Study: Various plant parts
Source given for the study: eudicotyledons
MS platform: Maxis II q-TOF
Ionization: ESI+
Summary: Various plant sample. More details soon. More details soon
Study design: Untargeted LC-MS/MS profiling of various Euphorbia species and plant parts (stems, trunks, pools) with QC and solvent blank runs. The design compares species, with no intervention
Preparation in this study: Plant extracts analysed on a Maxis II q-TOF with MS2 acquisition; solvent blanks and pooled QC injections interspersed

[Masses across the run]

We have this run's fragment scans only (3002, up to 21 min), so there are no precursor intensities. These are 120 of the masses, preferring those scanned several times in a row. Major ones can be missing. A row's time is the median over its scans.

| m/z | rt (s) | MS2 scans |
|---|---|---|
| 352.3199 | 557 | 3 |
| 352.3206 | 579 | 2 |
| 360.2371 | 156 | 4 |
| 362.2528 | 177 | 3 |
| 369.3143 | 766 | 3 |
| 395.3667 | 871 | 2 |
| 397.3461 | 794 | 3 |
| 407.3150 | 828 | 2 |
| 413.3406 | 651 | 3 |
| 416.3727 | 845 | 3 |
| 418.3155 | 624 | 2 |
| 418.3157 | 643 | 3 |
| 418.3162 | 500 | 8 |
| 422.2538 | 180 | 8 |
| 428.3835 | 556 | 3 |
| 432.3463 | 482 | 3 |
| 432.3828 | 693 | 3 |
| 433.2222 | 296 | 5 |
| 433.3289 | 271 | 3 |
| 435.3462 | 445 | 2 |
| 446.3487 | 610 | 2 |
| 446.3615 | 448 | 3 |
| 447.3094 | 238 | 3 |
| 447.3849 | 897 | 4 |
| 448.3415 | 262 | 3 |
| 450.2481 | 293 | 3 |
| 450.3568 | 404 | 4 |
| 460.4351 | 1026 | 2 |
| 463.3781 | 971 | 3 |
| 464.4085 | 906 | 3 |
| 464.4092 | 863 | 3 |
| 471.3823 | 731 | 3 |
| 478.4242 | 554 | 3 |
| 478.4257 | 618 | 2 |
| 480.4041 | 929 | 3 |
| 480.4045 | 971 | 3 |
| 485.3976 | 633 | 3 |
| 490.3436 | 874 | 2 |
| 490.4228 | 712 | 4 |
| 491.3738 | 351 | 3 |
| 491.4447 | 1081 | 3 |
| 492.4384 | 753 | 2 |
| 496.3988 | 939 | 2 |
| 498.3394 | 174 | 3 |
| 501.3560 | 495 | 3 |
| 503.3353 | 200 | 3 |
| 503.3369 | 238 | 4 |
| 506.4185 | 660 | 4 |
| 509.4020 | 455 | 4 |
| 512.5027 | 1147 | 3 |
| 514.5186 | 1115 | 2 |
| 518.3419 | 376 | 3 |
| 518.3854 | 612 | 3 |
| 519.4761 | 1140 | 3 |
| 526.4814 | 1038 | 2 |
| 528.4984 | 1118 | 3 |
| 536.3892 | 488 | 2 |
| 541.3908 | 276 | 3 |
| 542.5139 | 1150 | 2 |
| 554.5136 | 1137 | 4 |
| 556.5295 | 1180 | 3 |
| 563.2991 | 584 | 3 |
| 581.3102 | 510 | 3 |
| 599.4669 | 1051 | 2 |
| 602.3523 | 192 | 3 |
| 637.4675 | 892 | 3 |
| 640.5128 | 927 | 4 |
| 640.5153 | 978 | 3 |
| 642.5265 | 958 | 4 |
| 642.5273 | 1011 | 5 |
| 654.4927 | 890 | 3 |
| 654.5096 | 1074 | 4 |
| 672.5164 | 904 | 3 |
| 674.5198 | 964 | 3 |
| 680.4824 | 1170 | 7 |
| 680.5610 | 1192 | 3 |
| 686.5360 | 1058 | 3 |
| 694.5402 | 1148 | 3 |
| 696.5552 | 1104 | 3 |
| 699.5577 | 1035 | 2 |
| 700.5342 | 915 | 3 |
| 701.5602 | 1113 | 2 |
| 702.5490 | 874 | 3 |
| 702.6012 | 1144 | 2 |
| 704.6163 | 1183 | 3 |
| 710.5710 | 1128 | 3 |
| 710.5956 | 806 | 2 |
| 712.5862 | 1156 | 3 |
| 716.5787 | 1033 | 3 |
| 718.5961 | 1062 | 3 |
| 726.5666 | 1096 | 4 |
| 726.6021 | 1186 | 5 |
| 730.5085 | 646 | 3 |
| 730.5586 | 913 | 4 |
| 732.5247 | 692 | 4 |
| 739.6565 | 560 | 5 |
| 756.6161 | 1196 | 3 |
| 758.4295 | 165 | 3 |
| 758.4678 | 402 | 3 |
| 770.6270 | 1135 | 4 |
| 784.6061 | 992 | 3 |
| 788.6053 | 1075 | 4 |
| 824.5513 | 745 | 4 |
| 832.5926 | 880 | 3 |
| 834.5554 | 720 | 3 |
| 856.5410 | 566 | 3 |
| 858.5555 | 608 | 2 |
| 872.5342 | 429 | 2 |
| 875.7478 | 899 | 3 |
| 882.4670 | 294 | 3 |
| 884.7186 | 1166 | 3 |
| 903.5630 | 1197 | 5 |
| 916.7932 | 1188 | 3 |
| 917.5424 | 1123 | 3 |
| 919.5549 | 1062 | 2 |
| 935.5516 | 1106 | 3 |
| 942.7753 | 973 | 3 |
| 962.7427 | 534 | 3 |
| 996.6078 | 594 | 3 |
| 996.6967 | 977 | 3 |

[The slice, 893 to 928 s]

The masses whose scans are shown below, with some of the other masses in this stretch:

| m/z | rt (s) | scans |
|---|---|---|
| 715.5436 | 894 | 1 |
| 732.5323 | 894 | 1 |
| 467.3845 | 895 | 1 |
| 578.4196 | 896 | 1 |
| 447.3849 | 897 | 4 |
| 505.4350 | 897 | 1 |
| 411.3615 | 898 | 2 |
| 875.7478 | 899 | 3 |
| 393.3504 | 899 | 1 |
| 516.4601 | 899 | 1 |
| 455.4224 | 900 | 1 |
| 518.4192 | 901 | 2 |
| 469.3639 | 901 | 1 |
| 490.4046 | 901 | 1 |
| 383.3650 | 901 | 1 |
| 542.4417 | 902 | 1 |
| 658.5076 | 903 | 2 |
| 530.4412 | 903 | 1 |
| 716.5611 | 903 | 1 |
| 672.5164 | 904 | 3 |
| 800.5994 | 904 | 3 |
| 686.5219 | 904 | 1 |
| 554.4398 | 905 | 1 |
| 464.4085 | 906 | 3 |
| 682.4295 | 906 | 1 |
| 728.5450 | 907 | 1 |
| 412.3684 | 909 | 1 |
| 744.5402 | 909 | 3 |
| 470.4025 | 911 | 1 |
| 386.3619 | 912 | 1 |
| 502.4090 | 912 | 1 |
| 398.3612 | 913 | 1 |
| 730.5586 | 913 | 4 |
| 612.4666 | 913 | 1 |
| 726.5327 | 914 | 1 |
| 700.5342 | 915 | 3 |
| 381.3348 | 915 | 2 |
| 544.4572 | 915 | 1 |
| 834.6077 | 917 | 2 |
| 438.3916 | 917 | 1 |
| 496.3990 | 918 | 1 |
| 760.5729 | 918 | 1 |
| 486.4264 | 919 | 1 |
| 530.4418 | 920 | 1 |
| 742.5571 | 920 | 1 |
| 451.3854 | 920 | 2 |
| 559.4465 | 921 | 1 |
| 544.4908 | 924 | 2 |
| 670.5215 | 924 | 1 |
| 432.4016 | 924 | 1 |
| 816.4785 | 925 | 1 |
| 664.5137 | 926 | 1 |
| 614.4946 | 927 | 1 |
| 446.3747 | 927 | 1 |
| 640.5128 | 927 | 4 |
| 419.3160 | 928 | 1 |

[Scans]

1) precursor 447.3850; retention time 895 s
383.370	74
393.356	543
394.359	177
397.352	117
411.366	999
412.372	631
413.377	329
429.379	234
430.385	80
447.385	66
Ion formula probably C29H51O3+. This ion alone may not settle the call.

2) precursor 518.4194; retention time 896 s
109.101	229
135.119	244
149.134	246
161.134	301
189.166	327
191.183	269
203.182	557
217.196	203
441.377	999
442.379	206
Composition C32H56NO4+; not identified further. This scan alone may not settle the call. Some main peaks are unassigned, so the spectrum may be mixed.

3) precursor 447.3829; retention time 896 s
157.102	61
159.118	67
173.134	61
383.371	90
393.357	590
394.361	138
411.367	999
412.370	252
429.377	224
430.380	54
Composition C29H51O3+; not identified further. This ion alone may not settle the call.

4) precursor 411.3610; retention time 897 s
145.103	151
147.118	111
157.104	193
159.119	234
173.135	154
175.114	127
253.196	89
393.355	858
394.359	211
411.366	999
Composition C29H47O+; not identified further.

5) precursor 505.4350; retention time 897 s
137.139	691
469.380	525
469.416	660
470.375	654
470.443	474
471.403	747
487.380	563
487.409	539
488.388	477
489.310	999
Ion formula probably C31H57N2O3+. This ion alone may not settle the call. Some main peaks are unassigned, so the spectrum may be mixed.

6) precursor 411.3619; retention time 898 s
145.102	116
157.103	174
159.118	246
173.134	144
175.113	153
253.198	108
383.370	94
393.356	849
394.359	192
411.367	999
No confident formula. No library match.

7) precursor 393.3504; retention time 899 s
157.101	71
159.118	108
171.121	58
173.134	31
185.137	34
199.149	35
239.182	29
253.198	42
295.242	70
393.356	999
Ion formula probably C29H45+.
Annotated peaks: 295.242: C22H31+ loss of C7H14; 199.149: C15H19+ loss of C14H26; 173.134: C13H17+; 157.101: C12H13+

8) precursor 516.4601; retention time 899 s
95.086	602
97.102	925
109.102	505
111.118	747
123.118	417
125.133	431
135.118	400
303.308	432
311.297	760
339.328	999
By mass alone: 125.133 C9H17+, 111.118 C8H15+, 109.102 C8H13+, 97.102 C7H13+, 95.086 C7H11+. No confident formula. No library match.

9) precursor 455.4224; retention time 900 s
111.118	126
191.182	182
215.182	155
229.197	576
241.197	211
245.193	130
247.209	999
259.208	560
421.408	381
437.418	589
By mass alone: 111.118 C8H15+. No confident formula. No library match.

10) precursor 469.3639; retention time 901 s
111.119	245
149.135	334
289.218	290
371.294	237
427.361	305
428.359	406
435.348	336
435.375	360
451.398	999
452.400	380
Ion formula probably C31H49O3+. This scan alone may not settle the call.

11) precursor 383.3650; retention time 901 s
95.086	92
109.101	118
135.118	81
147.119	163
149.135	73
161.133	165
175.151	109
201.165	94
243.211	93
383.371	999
Composition C28H47+; not identified further. Class: Steroids and steroid derivatives.
Annotated peaks: 383.371: precursor; 243.211: C18H27+ loss of C10H20; 201.165: C15H21+ loss of C13H26; 109.101: C8H13+; 95.086: C7H11+

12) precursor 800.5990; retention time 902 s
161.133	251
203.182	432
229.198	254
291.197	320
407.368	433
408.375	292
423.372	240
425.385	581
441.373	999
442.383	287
No confident formula. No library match.

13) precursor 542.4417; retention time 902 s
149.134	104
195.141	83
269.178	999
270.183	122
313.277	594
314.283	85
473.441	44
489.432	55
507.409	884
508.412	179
Composition C31H60NO6+; not identified further. Class: Glycerolipids.
Annotated peaks: 507.409: C31H55O5+ loss of H2O + NH3

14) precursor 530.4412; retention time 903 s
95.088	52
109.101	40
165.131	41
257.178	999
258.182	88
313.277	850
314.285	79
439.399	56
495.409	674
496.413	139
Composition C30H60NO6+; not identified further. Class: Glycerolipids.
Annotated peaks: 495.409: C30H55O5+ loss of H2O + NH3

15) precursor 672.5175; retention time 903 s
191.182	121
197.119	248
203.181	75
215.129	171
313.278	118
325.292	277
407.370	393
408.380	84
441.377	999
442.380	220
Ion formula probably C41H70NO6+.
Annotated peaks: 408.380: C26H50NO2+; 407.370: C30H47+; 203.181: C15H23+

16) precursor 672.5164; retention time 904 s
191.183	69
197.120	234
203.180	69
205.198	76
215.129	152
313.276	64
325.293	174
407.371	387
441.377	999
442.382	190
Ion formula probably C41H70NO6+.
Annotated peaks: 441.377: C30H49O2+; 215.129: C11H19O4+; 203.180: C15H23+

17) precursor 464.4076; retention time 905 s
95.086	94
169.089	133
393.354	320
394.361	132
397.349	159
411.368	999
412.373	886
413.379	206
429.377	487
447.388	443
Composition C29H54NO3+; not identified further.
Annotated peaks: 412.373: C25H50NO3+ loss of C4H4; 397.349: C28H45O+; 393.354: C29H45+; 95.086: C7H11+

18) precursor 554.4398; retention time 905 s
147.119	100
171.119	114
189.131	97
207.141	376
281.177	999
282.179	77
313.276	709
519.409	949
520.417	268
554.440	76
Ion formula probably C32H60NO6+.
Annotated peaks: 554.440: precursor; 519.409: C32H55O5+ loss of H2O + NH3; 313.276: C19H37O3+

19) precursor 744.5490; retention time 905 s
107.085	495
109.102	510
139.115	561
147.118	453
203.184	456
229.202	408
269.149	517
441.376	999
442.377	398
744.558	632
By mass alone: 109.102 C8H13+. No confident formula. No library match.

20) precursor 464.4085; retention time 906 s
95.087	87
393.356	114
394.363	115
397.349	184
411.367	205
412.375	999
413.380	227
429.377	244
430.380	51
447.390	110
Composition C29H54NO3+; not identified further. Class: Steroids and steroid derivatives.
Annotated peaks: 429.377: C29H49O2+ loss of H2O + NH3; 412.375: C25H50NO3+ loss of C4H4; 397.349: C28H45O+; 394.363: C25H48NO2+ loss of C4H6O

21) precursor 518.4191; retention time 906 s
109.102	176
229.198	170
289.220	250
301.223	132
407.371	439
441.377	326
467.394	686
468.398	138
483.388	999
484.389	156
Ion formula probably C32H56NO4+.
Annotated peaks: 483.388: C32H51O3+ loss of H2O + NH3; 407.371: C30H47+; 109.102: C8H13+

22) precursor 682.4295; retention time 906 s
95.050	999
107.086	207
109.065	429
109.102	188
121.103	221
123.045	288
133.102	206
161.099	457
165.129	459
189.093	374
By mass alone: 109.102 C8H13+, 107.086 C8H11+. No confident formula. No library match.

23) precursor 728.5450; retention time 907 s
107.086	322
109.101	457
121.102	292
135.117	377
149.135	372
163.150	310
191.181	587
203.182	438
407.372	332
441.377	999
By mass alone: 109.101 C8H13+, 107.086 C8H11+. No confident formula. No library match.

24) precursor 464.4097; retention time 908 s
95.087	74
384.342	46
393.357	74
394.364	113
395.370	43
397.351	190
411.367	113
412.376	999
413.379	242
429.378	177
Composition C29H54NO3+; not identified further. Class: Steroids and steroid derivatives.
Annotated peaks: 412.376: C25H50NO3+ loss of C4H4; 394.364: C25H48NO2+ loss of C4H6O; 384.342: C23H46NO3+ loss of C6H8; 95.087: C7H11+

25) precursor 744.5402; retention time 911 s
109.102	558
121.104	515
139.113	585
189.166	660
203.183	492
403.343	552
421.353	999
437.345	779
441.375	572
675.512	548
Ion formula probably C44H74NO8+.
Annotated peaks: 675.512: C41H71O7+ loss of C3H3NO; 441.375: C30H49O2+; 421.353: C23H49O6+; 403.343: C23H47O5+; 189.166: C14H21+; 139.113: C9H15O+; 109.102: C8H13+

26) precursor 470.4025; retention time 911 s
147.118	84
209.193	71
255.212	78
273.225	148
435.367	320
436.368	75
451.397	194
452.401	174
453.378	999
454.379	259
Precursor loses NH3 to 453.378, H2O + NH3 to 435.367. No confident formula. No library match.

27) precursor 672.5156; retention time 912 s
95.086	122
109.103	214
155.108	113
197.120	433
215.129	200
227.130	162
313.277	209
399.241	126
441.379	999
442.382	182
By mass alone: 155.108 C9H15O2+, 109.103 C8H13+, 95.086 C7H11+. No confident formula. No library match.

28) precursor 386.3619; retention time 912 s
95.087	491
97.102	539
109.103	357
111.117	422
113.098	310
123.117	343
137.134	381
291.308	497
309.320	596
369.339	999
Ion C23H48NO3+, likely [M+NH4]+ of C23H44O3; structure open.
Candidates for C23H44O3 [M+NH4]+, with the chance of each: 17-oxotricosanoic acid, CCCCCCC(=O)CCCCCCCCCCCCCCCC(=O)O (20%); 18-oxotricosanoic acid, CCCCCC(=O)CCCCCCCCCCCCCCCCC(=O)O (6%); 16-oxotricosanoic acid, CCCCCCCC(=O)CCCCCCCCCCCCCCC(=O)O (4%); 11-oxotricosanoic acid, CCCCCCCCCCCCC(=O)CCCCCCCCCC(=O)O (4%); 10-oxotricosanoic acid, CCCCCCCCCCCCCC(=O)CCCCCCCCC(=O)O (3%); none of these (63%)
Annotated peaks: 369.339: C23H45O3+ loss of NH3; 111.117: C8H15+; 109.103: C8H13+; 97.102: C7H13+; 95.087: C7H11+

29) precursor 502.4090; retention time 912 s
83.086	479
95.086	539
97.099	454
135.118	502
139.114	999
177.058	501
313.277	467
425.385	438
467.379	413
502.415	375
By mass alone: 97.099 C7H13+, 95.086 C7H11+, 83.086 C6H11+. No confident formula. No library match.

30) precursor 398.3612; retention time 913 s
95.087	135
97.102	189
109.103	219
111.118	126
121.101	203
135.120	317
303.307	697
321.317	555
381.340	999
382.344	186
Ion formula probably C24H48NO3+.
Annotated peaks: 381.340: C24H45O3+ loss of NH3; 321.317: C22H41O+ loss of C2H7NO2; 303.307: C22H39+; 111.118: C8H15+; 109.103: C8H13+; 97.102: C7H13+; 95.087: C7H11+

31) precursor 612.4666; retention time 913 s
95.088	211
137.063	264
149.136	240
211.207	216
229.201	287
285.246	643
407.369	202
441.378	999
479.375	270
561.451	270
Ion formula probably C38H62NO5+. This scan alone may not settle the call.
Annotated peaks: 479.375: C29H51O5+ loss of C9H11N; 407.369: C30H47+; 211.207: C14H27O+

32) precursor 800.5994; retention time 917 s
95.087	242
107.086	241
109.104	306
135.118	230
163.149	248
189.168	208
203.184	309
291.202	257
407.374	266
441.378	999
Ion formula probably C48H82NO8+.
Annotated peaks: 107.086: C8H11+; 95.087: C7H11+

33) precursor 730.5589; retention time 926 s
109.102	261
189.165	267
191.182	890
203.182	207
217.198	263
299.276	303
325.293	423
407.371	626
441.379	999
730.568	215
By mass alone: 109.102 C8H13+. No confident formula. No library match.

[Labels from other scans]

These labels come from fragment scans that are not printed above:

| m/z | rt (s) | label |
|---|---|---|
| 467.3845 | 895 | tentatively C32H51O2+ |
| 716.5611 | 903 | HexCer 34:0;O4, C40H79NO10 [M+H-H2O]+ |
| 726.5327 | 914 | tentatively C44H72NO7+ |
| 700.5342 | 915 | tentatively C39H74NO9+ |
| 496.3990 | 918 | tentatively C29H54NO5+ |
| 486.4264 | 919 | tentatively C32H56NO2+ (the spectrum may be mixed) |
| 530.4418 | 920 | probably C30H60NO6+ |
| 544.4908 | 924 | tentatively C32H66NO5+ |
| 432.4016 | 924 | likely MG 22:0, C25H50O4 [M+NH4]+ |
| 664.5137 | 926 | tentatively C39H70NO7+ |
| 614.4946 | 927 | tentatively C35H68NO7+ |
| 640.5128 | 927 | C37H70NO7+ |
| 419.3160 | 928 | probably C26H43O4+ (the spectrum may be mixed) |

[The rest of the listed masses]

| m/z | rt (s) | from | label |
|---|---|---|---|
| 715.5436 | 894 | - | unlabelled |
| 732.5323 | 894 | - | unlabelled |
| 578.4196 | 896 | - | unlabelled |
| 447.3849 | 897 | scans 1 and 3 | tentatively C29H51O3+ |
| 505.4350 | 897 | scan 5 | tentatively C31H57N2O3+ (the spectrum may be mixed) |
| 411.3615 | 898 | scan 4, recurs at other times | probably C29H47O+ (perhaps background, or a peak's tail) |
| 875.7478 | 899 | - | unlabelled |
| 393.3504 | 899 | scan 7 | tentatively C29H45+ |
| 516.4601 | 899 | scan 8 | unlabelled |
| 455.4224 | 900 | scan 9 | unlabelled |
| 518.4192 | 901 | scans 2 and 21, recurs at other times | probably C32H56NO4+ (the spectrum may be mixed) (perhaps background, or a peak's tail) |
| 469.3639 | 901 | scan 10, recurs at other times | tentatively C31H49O3+ (perhaps background, or a peak's tail) |
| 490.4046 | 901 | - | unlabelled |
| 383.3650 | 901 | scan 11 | C28H47+ |
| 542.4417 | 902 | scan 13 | C31H60NO6+ |
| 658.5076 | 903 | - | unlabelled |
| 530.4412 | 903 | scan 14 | C30H60NO6+ |
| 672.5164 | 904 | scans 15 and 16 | tentatively C41H70NO6+ |
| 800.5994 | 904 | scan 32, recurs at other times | tentatively C48H82NO8+ (perhaps background, or a peak's tail) |
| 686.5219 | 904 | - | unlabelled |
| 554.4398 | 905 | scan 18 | tentatively C32H60NO6+ |
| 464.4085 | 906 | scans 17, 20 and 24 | C29H54NO3+ |
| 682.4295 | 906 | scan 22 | unlabelled |
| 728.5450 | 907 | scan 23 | unlabelled |
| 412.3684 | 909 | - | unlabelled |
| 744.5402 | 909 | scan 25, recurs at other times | tentatively C44H74NO8+ (perhaps background, or a peak's tail) |
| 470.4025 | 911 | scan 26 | unlabelled |
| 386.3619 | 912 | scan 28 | probably C23H44O3 [M+NH4]+ |
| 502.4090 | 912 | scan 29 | unlabelled |
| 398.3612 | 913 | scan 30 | tentatively C24H48NO3+ |
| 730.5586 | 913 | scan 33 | unlabelled |
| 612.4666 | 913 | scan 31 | tentatively C38H62NO5+ |
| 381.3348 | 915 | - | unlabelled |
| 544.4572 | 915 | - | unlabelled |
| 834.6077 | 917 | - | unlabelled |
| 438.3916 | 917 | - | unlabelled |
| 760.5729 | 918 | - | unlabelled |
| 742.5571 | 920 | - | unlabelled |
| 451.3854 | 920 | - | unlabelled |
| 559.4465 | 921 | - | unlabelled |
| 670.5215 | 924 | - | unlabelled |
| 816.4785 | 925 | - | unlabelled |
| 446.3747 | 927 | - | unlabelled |